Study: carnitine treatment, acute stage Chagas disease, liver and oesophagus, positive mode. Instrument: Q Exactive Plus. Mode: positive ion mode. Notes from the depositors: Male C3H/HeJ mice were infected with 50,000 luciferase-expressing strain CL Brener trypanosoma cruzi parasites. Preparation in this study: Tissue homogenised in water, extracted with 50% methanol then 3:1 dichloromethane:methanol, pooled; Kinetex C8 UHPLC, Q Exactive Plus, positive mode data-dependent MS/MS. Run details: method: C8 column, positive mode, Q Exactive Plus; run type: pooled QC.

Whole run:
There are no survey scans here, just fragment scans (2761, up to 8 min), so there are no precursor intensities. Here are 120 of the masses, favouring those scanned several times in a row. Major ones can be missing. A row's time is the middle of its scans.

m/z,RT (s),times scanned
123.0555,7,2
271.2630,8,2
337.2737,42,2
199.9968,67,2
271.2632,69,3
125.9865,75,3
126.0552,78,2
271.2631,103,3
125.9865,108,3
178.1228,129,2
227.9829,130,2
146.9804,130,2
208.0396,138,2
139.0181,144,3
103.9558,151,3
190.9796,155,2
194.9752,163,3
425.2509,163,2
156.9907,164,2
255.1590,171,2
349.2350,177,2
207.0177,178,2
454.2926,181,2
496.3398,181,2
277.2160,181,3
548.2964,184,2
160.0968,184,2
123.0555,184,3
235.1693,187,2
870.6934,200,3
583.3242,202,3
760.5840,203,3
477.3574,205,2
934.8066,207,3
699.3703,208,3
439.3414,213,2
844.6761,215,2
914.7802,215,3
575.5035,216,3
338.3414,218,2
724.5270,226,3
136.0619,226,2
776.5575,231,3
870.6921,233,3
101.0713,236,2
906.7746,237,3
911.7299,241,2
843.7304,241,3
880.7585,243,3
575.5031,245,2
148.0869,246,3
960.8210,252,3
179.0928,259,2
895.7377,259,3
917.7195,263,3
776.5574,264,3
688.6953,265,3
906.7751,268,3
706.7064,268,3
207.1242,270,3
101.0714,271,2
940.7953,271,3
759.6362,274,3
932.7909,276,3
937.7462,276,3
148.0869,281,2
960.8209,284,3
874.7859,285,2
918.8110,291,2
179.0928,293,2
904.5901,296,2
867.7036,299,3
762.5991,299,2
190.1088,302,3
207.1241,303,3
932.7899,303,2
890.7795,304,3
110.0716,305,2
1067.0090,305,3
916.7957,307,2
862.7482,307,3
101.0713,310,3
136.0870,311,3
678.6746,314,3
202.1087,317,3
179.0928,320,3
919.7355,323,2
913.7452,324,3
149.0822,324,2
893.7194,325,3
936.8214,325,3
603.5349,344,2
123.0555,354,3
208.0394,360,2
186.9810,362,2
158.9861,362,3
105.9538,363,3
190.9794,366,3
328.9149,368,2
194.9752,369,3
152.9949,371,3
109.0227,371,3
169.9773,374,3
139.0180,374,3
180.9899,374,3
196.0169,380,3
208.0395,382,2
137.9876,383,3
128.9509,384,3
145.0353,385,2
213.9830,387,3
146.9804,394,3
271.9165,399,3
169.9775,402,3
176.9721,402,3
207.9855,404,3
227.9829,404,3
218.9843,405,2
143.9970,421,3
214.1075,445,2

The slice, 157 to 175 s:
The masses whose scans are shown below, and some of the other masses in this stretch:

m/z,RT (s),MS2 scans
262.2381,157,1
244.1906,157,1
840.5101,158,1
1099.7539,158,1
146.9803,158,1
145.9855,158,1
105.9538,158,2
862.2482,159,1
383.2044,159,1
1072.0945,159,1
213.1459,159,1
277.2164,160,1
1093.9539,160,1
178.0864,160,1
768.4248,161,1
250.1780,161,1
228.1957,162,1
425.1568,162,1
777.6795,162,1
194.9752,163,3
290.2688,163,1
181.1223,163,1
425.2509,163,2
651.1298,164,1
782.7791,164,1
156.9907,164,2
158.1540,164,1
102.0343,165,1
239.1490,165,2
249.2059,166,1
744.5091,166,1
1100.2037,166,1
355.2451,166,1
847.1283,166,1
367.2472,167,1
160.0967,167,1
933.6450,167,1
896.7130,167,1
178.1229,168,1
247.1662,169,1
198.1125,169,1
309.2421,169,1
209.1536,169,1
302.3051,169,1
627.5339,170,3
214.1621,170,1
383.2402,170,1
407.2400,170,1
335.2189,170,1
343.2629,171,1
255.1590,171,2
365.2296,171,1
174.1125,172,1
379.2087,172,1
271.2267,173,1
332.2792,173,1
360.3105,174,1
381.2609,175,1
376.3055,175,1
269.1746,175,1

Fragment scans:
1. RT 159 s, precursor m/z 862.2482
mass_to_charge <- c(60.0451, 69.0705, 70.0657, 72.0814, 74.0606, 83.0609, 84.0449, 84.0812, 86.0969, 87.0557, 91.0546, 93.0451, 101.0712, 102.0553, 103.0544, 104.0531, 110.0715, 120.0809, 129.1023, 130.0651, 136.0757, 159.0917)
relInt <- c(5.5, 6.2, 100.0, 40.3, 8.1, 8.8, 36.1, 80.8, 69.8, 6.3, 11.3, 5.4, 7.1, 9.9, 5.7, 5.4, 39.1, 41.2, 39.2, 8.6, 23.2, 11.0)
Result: Fragments with one fitting formula: 159.0917 C10H11N2+, 136.0757 C8H10NO+, 130.0651 C9H8N+, 129.1023 C6H13N2O+, 120.0809 C8H10N+, 110.0715 C5H8N3+, 103.0544 C8H7+, 102.0553 C4H8NO2+, 101.0712 C4H9N2O+, 93.0451 C5H5N2+, 91.0546 C7H7+, 87.0557 C3H7N2O+, 86.0969 C5H12N+, 84.0812 C5H10N+, 84.0449 C4H6NO+, 83.0609 C4H7N2+, 74.0606 C3H8NO+, 72.0814 C4H10N+, 70.0657 C4H8N+, 69.0705 C5H9+.

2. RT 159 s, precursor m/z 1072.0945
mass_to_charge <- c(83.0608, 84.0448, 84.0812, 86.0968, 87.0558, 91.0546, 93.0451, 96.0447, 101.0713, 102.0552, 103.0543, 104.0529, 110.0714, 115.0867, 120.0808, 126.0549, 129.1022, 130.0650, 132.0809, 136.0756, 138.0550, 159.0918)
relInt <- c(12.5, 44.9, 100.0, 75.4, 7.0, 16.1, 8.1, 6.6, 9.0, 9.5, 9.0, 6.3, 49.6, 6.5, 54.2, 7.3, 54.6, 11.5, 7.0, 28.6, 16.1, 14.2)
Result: Fragments with one fitting formula: 159.0918 C10H11N2+, 138.0550 C7H8NO2+, 136.0756 C8H10NO+, 132.0809 C9H10N+, 130.0650 C9H8N+, 129.1022 C6H13N2O+, 126.0549 C6H8NO2+, 120.0808 C8H10N+, 115.0867 C5H11N2O+, 110.0714 C5H8N3+, 103.0543 C8H7+, 102.0552 C4H8NO2+, 101.0713 C4H9N2O+, 96.0447 C5H6NO+, 93.0451 C5H5N2+, 91.0546 C7H7+, 87.0558 C3H7N2O+, 86.0968 C5H12N+, 84.0812 C5H10N+, 84.0448 C4H6NO+, 83.0608 C4H7N2+.

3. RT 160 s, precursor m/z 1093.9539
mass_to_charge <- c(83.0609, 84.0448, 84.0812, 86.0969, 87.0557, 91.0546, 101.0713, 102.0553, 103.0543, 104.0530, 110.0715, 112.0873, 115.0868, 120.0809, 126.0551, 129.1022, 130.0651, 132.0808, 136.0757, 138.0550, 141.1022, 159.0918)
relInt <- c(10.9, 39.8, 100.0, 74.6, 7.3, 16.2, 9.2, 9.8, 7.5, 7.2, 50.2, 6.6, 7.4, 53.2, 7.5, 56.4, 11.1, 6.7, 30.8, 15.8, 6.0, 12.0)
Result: Fragments with one fitting formula: 159.0918 C10H11N2+, 141.1022 C7H13N2O+, 138.0550 C7H8NO2+, 136.0757 C8H10NO+, 132.0808 C9H10N+, 130.0651 C9H8N+, 129.1022 C6H13N2O+, 126.0551 C6H8NO2+, 120.0809 C8H10N+, 115.0868 C5H11N2O+, 112.0873 C5H10N3+, 110.0715 C5H8N3+, 103.0543 C8H7+, 102.0553 C4H8NO2+, 101.0713 C4H9N2O+, 91.0546 C7H7+, 87.0557 C3H7N2O+, 86.0969 C5H12N+, 84.0812 C5H10N+, 84.0448 C4H6NO+, 83.0609 C4H7N2+.

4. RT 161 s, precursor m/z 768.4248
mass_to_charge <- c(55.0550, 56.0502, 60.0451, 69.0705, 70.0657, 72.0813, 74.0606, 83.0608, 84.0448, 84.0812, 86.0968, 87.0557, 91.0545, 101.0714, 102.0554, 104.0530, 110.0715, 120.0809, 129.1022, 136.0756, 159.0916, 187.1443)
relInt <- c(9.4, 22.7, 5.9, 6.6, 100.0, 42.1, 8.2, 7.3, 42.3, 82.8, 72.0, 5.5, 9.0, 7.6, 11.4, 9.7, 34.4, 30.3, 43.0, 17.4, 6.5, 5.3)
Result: Fragments with one fitting formula: 159.0916 C10H11N2+, 136.0756 C8H10NO+, 129.1022 C6H13N2O+, 120.0809 C8H10N+, 110.0715 C5H8N3+, 102.0554 C4H8NO2+, 101.0714 C4H9N2O+, 91.0545 C7H7+, 87.0557 C3H7N2O+, 86.0968 C5H12N+, 84.0812 C5H10N+, 84.0448 C4H6NO+, 83.0608 C4H7N2+, 74.0606 C3H8NO+, 72.0813 C4H10N+, 70.0657 C4H8N+, 69.0705 C5H9+.

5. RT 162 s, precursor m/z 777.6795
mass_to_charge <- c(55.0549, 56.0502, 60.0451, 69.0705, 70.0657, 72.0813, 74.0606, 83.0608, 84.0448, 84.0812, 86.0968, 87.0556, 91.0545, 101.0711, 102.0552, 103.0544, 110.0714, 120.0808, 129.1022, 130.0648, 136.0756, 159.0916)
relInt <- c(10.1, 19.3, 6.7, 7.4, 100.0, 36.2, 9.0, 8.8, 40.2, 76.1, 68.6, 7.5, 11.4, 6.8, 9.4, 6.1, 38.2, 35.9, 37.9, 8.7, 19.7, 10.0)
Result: Fragments with one fitting formula: 159.0916 C10H11N2+, 136.0756 C8H10NO+, 129.1022 C6H13N2O+, 120.0808 C8H10N+, 110.0714 C5H8N3+, 103.0544 C8H7+, 102.0552 C4H8NO2+, 101.0711 C4H9N2O+, 91.0545 C7H7+, 87.0556 C3H7N2O+, 86.0968 C5H12N+, 84.0812 C5H10N+, 84.0448 C4H6NO+, 83.0608 C4H7N2+, 74.0606 C3H8NO+, 72.0813 C4H10N+, 70.0657 C4H8N+, 69.0705 C5H9+.

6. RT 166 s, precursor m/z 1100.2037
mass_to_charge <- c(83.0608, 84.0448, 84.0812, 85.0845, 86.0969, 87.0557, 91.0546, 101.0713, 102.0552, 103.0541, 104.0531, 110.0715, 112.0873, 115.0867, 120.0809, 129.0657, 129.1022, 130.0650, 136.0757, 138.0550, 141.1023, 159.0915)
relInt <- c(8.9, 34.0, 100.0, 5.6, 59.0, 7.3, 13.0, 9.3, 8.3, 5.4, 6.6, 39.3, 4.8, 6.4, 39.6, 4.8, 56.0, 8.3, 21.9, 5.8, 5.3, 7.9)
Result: Fragments with one fitting formula: 141.1023 C7H13N2O+, 138.0550 C7H8NO2+, 136.0757 C8H10NO+, 130.0650 C9H8N+, 129.1022 C6H13N2O+, 120.0809 C8H10N+, 115.0867 C5H11N2O+, 110.0715 C5H8N3+, 103.0541 C8H7+, 102.0552 C4H8NO2+, 101.0713 C4H9N2O+, 91.0546 C7H7+, 87.0557 C3H7N2O+, 86.0969 C5H12N+, 84.0812 C5H10N+, 84.0448 C4H6NO+, 83.0608 C4H7N2+.

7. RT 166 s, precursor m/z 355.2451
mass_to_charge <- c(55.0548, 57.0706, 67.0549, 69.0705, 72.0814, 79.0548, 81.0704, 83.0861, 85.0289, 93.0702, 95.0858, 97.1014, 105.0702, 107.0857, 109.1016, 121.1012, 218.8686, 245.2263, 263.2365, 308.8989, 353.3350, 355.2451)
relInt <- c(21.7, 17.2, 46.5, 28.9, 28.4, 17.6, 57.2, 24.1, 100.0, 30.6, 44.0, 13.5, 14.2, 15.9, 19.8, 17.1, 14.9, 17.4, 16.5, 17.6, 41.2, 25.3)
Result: Ion C18H36NaO5+, likely [M+Na]+ of C18H36O5; structure open.
Peak formulas, by exact mass:
  355.2451: precursor
  121.1012: C9H13+
  109.1016: C8H13+
  107.0857: C8H11+
  105.0702: C8H9+
  97.1014: C7H13+
  95.0858: C7H11+
  93.0702: C7H9+
  85.0289: C4H5O2+
  83.0861: C6H11+
  81.0704: C6H9+
  79.0548: C6H7+
  69.0705: C5H9+
  67.0549: C5H7+
  57.0706: C4H9+
  55.0548: C4H7+

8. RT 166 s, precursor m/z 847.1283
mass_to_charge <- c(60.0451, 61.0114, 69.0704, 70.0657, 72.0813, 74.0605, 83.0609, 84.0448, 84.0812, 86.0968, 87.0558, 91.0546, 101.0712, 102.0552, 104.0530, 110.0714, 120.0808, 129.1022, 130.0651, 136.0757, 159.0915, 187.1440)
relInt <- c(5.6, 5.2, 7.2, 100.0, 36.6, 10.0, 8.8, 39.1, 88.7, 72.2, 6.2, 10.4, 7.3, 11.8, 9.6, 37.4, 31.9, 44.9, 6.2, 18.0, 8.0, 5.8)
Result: Fragments with one fitting formula: 136.0757 C8H10NO+, 130.0651 C9H8N+, 129.1022 C6H13N2O+, 120.0808 C8H10N+, 110.0714 C5H8N3+, 102.0552 C4H8NO2+, 101.0712 C4H9N2O+, 91.0546 C7H7+, 87.0558 C3H7N2O+, 86.0968 C5H12N+, 84.0812 C5H10N+, 84.0448 C4H6NO+, 83.0609 C4H7N2+, 74.0605 C3H8NO+, 72.0813 C4H10N+, 70.0657 C4H8N+, 69.0704 C5H9+.

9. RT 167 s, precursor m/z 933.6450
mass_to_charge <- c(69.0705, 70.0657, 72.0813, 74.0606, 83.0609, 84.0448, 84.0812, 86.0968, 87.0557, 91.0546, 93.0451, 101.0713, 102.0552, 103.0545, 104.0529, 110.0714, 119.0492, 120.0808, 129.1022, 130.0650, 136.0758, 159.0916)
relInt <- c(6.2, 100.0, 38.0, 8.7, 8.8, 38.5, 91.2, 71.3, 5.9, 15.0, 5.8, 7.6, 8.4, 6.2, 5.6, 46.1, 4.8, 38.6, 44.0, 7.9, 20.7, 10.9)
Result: Fragments with one fitting formula: 159.0916 C10H11N2+, 136.0758 C8H10NO+, 130.0650 C9H8N+, 129.1022 C6H13N2O+, 120.0808 C8H10N+, 110.0714 C5H8N3+, 103.0545 C8H7+, 102.0552 C4H8NO2+, 101.0713 C4H9N2O+, 93.0451 C5H5N2+, 91.0546 C7H7+, 87.0557 C3H7N2O+, 86.0968 C5H12N+, 84.0812 C5H10N+, 84.0448 C4H6NO+, 83.0609 C4H7N2+, 74.0606 C3H8NO+, 72.0813 C4H10N+, 70.0657 C4H8N+, 69.0705 C5H9+.

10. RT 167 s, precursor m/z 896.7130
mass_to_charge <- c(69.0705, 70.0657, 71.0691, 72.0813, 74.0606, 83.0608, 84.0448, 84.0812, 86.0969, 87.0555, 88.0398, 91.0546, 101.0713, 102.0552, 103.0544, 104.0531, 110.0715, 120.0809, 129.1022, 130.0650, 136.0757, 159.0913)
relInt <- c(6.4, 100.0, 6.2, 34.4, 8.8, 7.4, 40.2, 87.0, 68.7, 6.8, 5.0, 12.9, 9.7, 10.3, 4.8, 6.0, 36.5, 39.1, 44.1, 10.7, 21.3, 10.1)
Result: Fragments with one fitting formula: 136.0757 C8H10NO+, 130.0650 C9H8N+, 129.1022 C6H13N2O+, 120.0809 C8H10N+, 110.0715 C5H8N3+, 102.0552 C4H8NO2+, 101.0713 C4H9N2O+, 91.0546 C7H7+, 87.0555 C3H7N2O+, 86.0969 C5H12N+, 84.0812 C5H10N+, 84.0448 C4H6NO+, 83.0608 C4H7N2+, 74.0606 C3H8NO+, 72.0813 C4H10N+, 70.0657 C4H8N+, 69.0705 C5H9+.

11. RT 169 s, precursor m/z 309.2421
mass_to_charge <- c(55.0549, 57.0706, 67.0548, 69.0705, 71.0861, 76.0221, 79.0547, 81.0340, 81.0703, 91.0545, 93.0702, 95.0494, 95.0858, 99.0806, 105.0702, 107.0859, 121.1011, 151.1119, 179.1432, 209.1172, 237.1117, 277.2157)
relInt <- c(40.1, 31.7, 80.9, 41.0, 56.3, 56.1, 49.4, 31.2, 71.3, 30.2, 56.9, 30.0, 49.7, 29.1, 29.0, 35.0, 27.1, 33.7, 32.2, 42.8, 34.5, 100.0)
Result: Composition C19H33O3+; not identified further. Class: Fatty Acyls.
Peak formulas, by exact mass:
  209.1172: C12H17O3+ loss of C7H16
  179.1432: C12H19O+ loss of C7H14O2
  151.1119: C10H15O+ loss of C9H18O2
  121.1011: C9H13+ loss of C10H20O3
  107.0859: C8H11+
  105.0702: C8H9+
  99.0806: C6H11O+
  95.0858: C7H11+
  95.0494: C6H7O+
  93.0702: C7H9+
  91.0545: C7H7+
  81.0703: C6H9+
  81.0340: C5H5O+
  79.0547: C6H7+
  71.0861: C5H11+
  69.0705: C5H9+
  67.0548: C5H7+
  57.0706: C4H9+
  55.0549: C4H7+

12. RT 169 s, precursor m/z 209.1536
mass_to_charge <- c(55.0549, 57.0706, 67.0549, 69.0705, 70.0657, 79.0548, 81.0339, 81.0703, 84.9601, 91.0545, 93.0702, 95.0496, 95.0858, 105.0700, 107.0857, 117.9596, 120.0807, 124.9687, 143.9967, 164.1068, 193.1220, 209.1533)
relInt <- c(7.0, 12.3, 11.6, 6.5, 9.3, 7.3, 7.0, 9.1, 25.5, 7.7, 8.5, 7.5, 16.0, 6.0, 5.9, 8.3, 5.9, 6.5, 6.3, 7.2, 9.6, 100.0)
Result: Fragments with one fitting formula: 107.0857 C8H11+, 105.0700 C8H9+, 95.0858 C7H11+, 95.0496 C6H7O+, 93.0702 C7H9+, 91.0545 C7H7+, 81.0703 C6H9+, 81.0339 C5H5O+, 79.0548 C6H7+, 69.0705 C5H9+, 67.0549 C5H7+.

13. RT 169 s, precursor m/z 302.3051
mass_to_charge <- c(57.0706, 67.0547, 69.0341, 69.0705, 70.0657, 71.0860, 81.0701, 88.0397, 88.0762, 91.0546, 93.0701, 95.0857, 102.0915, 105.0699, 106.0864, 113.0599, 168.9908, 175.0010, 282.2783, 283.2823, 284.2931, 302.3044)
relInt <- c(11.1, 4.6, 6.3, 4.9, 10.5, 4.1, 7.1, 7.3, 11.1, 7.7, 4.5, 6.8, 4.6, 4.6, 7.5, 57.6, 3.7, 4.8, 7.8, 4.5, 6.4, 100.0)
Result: Composition C18H40NO2+; not identified further.

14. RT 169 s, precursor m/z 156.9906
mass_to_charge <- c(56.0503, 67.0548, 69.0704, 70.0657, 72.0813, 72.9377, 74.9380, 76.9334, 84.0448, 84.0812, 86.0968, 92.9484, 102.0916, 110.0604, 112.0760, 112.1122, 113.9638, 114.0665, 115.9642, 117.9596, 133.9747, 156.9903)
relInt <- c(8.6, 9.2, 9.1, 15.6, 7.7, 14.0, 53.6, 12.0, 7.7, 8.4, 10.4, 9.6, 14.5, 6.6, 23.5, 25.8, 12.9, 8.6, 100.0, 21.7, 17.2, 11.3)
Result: Not annotated.

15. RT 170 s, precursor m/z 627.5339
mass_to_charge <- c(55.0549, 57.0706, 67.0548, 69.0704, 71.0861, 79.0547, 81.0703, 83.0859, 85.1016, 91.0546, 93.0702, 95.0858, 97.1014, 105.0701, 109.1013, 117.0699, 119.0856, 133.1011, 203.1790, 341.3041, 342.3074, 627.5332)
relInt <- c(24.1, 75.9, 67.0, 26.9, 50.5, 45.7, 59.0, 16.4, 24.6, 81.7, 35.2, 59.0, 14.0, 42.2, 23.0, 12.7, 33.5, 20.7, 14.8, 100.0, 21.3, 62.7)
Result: Ion formula probably C41H71O4+.
Peak formulas, by exact mass:
  627.5332: precursor
  203.1790: C15H23+
  133.1011: C10H13+
  119.0856: C9H11+
  117.0699: C9H9+
  109.1013: C8H13+
  105.0701: C8H9+
  97.1014: C7H13+
  95.0858: C7H11+
  93.0702: C7H9+
  91.0546: C7H7+
  85.1016: C6H13+
  83.0859: C6H11+
  81.0703: C6H9+
  79.0547: C6H7+
  71.0861: C5H11+
  69.0704: C5H9+
  67.0548: C5H7+
  57.0706: C4H9+
  55.0549: C4H7+

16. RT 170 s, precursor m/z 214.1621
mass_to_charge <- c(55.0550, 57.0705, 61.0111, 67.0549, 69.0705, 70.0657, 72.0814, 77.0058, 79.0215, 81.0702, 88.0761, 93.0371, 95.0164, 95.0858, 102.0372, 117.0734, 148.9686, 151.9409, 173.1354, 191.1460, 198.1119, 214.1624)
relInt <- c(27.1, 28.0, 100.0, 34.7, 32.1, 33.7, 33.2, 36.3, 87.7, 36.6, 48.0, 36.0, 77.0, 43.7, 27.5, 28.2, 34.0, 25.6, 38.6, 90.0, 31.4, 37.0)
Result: Ion formula probably C12H24NS+. This spectrum alone may not be enough to confirm it.

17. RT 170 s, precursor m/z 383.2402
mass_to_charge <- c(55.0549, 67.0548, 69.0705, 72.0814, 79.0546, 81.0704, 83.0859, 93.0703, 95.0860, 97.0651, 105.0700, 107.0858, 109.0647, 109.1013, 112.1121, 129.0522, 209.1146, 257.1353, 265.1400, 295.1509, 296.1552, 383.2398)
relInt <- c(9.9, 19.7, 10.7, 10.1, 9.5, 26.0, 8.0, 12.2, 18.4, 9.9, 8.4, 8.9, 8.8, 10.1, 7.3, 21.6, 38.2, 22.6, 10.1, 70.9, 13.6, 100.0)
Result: Fragments with one fitting formula: 112.1121 C7H14N+, 109.1013 C8H13+, 109.0647 C7H9O+, 107.0858 C8H11+, 105.0700 C8H9+, 97.0651 C6H9O+, 95.0860 C7H11+, 93.0703 C7H9+, 83.0859 C6H11+, 81.0704 C6H9+, 79.0546 C6H7+, 72.0814 C4H10N+, 69.0705 C5H9+, 67.0548 C5H7+.

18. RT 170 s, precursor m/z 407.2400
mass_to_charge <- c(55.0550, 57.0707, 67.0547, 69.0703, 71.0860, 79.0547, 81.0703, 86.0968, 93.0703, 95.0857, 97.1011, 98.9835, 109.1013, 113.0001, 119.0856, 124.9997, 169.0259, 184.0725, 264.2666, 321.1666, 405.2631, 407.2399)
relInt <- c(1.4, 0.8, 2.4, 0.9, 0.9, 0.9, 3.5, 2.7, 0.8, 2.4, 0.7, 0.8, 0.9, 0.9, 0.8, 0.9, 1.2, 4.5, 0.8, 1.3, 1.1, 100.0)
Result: Fragments with one fitting formula: 119.0856 C9H11+, 109.1013 C8H13+, 97.1011 C7H13+, 95.0857 C7H11+, 93.0703 C7H9+, 86.0968 C5H12N+, 81.0703 C6H9+, 79.0547 C6H7+, 71.0860 C5H11+, 69.0703 C5H9+, 67.0547 C5H7+.

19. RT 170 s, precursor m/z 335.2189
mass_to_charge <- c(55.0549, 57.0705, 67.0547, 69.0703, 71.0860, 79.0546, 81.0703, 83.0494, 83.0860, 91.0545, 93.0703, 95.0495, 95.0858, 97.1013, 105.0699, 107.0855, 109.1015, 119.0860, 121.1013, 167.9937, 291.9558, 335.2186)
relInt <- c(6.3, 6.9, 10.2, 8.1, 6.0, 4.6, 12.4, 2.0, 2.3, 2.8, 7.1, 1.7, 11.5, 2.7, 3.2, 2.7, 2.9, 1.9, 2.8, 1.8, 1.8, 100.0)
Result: Fragments with one fitting formula: 121.1013 C9H13+, 119.0860 C9H11+, 109.1015 C8H13+, 107.0855 C8H11+, 105.0699 C8H9+, 97.1013 C7H13+, 95.0858 C7H11+, 95.0495 C6H7O+, 93.0703 C7H9+, 91.0545 C7H7+, 83.0860 C6H11+, 83.0494 C5H7O+, 81.0703 C6H9+, 79.0546 C6H7+, 71.0860 C5H11+, 69.0703 C5H9+, 67.0547 C5H7+, 57.0705 C4H9+.

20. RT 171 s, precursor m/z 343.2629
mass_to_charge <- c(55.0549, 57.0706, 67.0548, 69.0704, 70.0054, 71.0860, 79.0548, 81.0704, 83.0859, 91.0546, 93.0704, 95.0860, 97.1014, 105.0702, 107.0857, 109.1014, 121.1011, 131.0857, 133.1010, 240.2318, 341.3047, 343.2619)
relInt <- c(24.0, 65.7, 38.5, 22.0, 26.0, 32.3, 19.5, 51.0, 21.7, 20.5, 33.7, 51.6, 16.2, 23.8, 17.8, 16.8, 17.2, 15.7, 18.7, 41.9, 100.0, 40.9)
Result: Composition C23H35O2+; not identified further.
Peak formulas, by exact mass:
  343.2619: precursor
  133.1010: C10H13+
  131.0857: C10H11+
  121.1011: C9H13+
  109.1014: C8H13+
  107.0857: C8H11+
  105.0702: C8H9+
  97.1014: C7H13+
  95.0860: C7H11+
  93.0704: C7H9+
  91.0546: C7H7+
  83.0859: C6H11+
  81.0704: C6H9+
  79.0548: C6H7+
  71.0860: C5H11+
  69.0704: C5H9+
  67.0548: C5H7+
  57.0706: C4H9+
  55.0549: C4H7+

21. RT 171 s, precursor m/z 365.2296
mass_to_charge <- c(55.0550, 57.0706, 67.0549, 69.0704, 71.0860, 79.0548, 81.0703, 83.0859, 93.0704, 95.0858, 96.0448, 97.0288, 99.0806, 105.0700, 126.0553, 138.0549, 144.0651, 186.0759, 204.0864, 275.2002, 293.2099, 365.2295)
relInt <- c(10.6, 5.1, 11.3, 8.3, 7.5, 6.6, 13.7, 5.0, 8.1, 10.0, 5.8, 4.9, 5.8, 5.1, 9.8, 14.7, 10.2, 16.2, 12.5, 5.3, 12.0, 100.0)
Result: Composition C19H34NaO5+; not identified further. Another ion of the same compound would help confirm this.
Peak formulas, by exact mass:
  365.2295: precursor
  293.2099: C16H30NaO3+ loss of C3H4O2
  105.0700: C8H9+
  99.0806: C6H11O+
  97.0288: C5H5O2+
  95.0858: C7H11+
  93.0704: C7H9+
  83.0859: C6H11+
  81.0703: C6H9+
  79.0548: C6H7+
  71.0860: C5H11+
  69.0704: C5H9+
  67.0549: C5H7+
  57.0706: C4H9+
  55.0550: C4H7+

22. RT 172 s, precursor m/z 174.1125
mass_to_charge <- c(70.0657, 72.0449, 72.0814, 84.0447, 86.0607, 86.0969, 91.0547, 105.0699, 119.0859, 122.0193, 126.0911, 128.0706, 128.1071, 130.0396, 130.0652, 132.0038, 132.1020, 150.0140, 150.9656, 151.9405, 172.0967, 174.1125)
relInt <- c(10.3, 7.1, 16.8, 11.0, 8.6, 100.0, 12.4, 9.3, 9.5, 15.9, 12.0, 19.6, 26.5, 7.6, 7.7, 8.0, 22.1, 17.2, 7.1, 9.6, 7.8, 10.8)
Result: [M+H]+ of C8H15NO3; a weak lead is N-acetyl-l-leucine, CC(=O)NC(CC(C)C)C(=O)O or something close to it. Class: Carboxylic acids and derivatives.
Peak formulas, by exact mass:
  174.1125: precursor
  132.1020: C6H14NO2+ loss of C2H2O
  128.1071: C7H14NO+ loss of CH2O2
  128.0706: C6H10NO2+ loss of C2H6O
  126.0911: C7H12NO+ loss of CH4O2
  91.0547: C7H7+
  86.0969: C5H12N+ loss of C3H4O3
  86.0607: C4H8NO+ loss of C4H8O2
  84.0447: C4H6NO+ loss of C4H10O2
  72.0814: C4H10N+ loss of C4H6O3
  72.0449: C3H6NO+ loss of C5H10O2
  70.0657: C4H8N+ loss of C4H8O3

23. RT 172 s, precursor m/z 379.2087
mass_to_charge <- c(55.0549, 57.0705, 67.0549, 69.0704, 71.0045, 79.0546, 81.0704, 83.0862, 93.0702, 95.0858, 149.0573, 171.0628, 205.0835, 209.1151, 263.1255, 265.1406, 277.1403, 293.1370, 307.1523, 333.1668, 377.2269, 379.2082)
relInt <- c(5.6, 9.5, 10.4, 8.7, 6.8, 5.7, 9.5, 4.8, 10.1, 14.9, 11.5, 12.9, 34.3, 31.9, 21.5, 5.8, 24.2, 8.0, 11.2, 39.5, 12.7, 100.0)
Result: Neutral losses: C2H6O to 333.1668. Fragments with one fitting formula: 95.0858 C7H11+, 93.0702 C7H9+, 83.0862 C6H11+, 81.0704 C6H9+, 79.0546 C6H7+, 69.0704 C5H9+, 67.0549 C5H7+.

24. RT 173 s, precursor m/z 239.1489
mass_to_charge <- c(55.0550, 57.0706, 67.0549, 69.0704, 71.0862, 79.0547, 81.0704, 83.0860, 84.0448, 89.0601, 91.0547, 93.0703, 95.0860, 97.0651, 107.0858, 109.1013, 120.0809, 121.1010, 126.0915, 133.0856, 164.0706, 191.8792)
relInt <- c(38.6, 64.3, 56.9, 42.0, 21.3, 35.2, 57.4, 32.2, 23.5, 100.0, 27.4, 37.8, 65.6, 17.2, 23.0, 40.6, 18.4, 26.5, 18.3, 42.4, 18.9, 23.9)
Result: Fragments with one fitting formula: 126.0915 C7H12NO+, 120.0809 C8H10N+, 89.0601 C4H9O2+, 84.0448 C4H6NO+, 71.0862 C5H11+.

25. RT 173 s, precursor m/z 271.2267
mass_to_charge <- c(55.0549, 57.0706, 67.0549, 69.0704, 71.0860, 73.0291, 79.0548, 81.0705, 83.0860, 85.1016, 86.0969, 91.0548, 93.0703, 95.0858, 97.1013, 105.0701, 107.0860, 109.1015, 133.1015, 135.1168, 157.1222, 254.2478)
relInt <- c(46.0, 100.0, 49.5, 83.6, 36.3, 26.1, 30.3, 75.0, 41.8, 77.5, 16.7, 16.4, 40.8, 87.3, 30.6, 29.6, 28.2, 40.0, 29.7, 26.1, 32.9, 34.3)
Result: Fragments with one fitting formula: 157.1222 C9H17O2+, 109.1015 C8H13+, 97.1013 C7H13+, 95.0858 C7H11+, 85.1016 C6H13+, 83.0860 C6H11+, 81.0705 C6H9+, 73.0291 C3H5O2+, 71.0860 C5H11+, 69.0704 C5H9+, 67.0549 C5H7+.

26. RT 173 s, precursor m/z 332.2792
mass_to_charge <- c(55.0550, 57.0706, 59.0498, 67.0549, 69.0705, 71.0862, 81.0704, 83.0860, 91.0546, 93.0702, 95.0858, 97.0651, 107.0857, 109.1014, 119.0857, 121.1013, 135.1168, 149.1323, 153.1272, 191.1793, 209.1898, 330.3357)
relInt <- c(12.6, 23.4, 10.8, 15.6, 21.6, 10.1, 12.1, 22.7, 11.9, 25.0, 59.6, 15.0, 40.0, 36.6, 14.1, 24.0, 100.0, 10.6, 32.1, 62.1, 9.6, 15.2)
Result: Ion C18H38NO4+, likely [M+NH4]+ of C18H34O4; structure open.
Peak formulas, by exact mass:
  153.1272: C10H17O+
  149.1323: C11H17+
  135.1168: C10H15+
  121.1013: C9H13+
  119.0857: C9H11+
  109.1014: C8H13+
  107.0857: C8H11+
  97.0651: C6H9O+
  95.0858: C7H11+
  93.0702: C7H9+
  91.0546: C7H7+
  83.0860: C6H11+
  81.0704: C6H9+
  71.0862: C5H11+
  69.0705: C5H9+
  67.0549: C5H7+
  59.0498: C3H7O+
  57.0706: C4H9+
  55.0550: C4H7+
Chance of each structure for C18H34O4 [M+NH4]+:
  CC(C)CC(C)(C#CC(C)(CC(C)C)OCCO)OCCO, p=0.29
  something else, p=0.71

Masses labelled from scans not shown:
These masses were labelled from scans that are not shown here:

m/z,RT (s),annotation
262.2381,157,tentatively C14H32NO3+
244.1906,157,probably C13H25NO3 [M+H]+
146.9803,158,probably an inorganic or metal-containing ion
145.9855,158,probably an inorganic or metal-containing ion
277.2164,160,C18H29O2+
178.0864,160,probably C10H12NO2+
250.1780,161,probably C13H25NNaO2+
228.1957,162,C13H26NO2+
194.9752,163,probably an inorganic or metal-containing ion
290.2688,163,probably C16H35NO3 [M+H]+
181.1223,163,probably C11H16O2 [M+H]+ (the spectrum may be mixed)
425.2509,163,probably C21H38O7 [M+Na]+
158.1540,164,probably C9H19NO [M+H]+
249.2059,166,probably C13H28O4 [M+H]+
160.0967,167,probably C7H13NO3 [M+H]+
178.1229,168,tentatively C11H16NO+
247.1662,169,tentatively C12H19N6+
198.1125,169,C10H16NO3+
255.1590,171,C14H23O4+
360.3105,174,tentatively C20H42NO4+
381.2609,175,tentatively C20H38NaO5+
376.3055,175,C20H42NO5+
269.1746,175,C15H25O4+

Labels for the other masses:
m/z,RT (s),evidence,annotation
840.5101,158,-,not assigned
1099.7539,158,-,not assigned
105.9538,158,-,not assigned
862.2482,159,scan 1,not assigned
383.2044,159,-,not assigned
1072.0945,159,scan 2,not assigned
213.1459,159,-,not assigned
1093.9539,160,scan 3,not assigned
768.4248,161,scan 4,not assigned
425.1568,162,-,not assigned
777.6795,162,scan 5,not assigned
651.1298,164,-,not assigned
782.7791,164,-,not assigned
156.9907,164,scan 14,not assigned
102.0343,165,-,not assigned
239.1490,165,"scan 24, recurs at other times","not assigned (perhaps background, or a peak's tail)"
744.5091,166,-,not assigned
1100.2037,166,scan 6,not assigned
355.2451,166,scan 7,probably C18H36O5 [M+Na]+
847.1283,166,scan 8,not assigned
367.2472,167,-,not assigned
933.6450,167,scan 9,not assigned
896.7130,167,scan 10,not assigned
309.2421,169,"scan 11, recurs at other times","C19H33O3+ (perhaps background, or a peak's tail)"
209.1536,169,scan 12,not assigned
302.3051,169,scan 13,probably C18H40NO2+
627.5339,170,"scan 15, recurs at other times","tentatively C41H71O4+ (perhaps background, or a peak's tail)"
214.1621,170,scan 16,tentatively C12H24NS+
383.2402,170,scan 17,not assigned
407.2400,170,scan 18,not assigned
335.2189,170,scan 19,not assigned
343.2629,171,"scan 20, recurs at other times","C23H35O2+ (perhaps background, or a peak's tail)"
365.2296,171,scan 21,probably C19H34NaO5+
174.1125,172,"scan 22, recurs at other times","tentatively N-acetyl-l-leucine or an isomer, C8H15NO3 [M+H]+ (perhaps background, or a peak's tail)"
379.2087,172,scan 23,not assigned
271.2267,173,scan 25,not assigned
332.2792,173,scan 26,probably C18H34O4 [M+NH4]+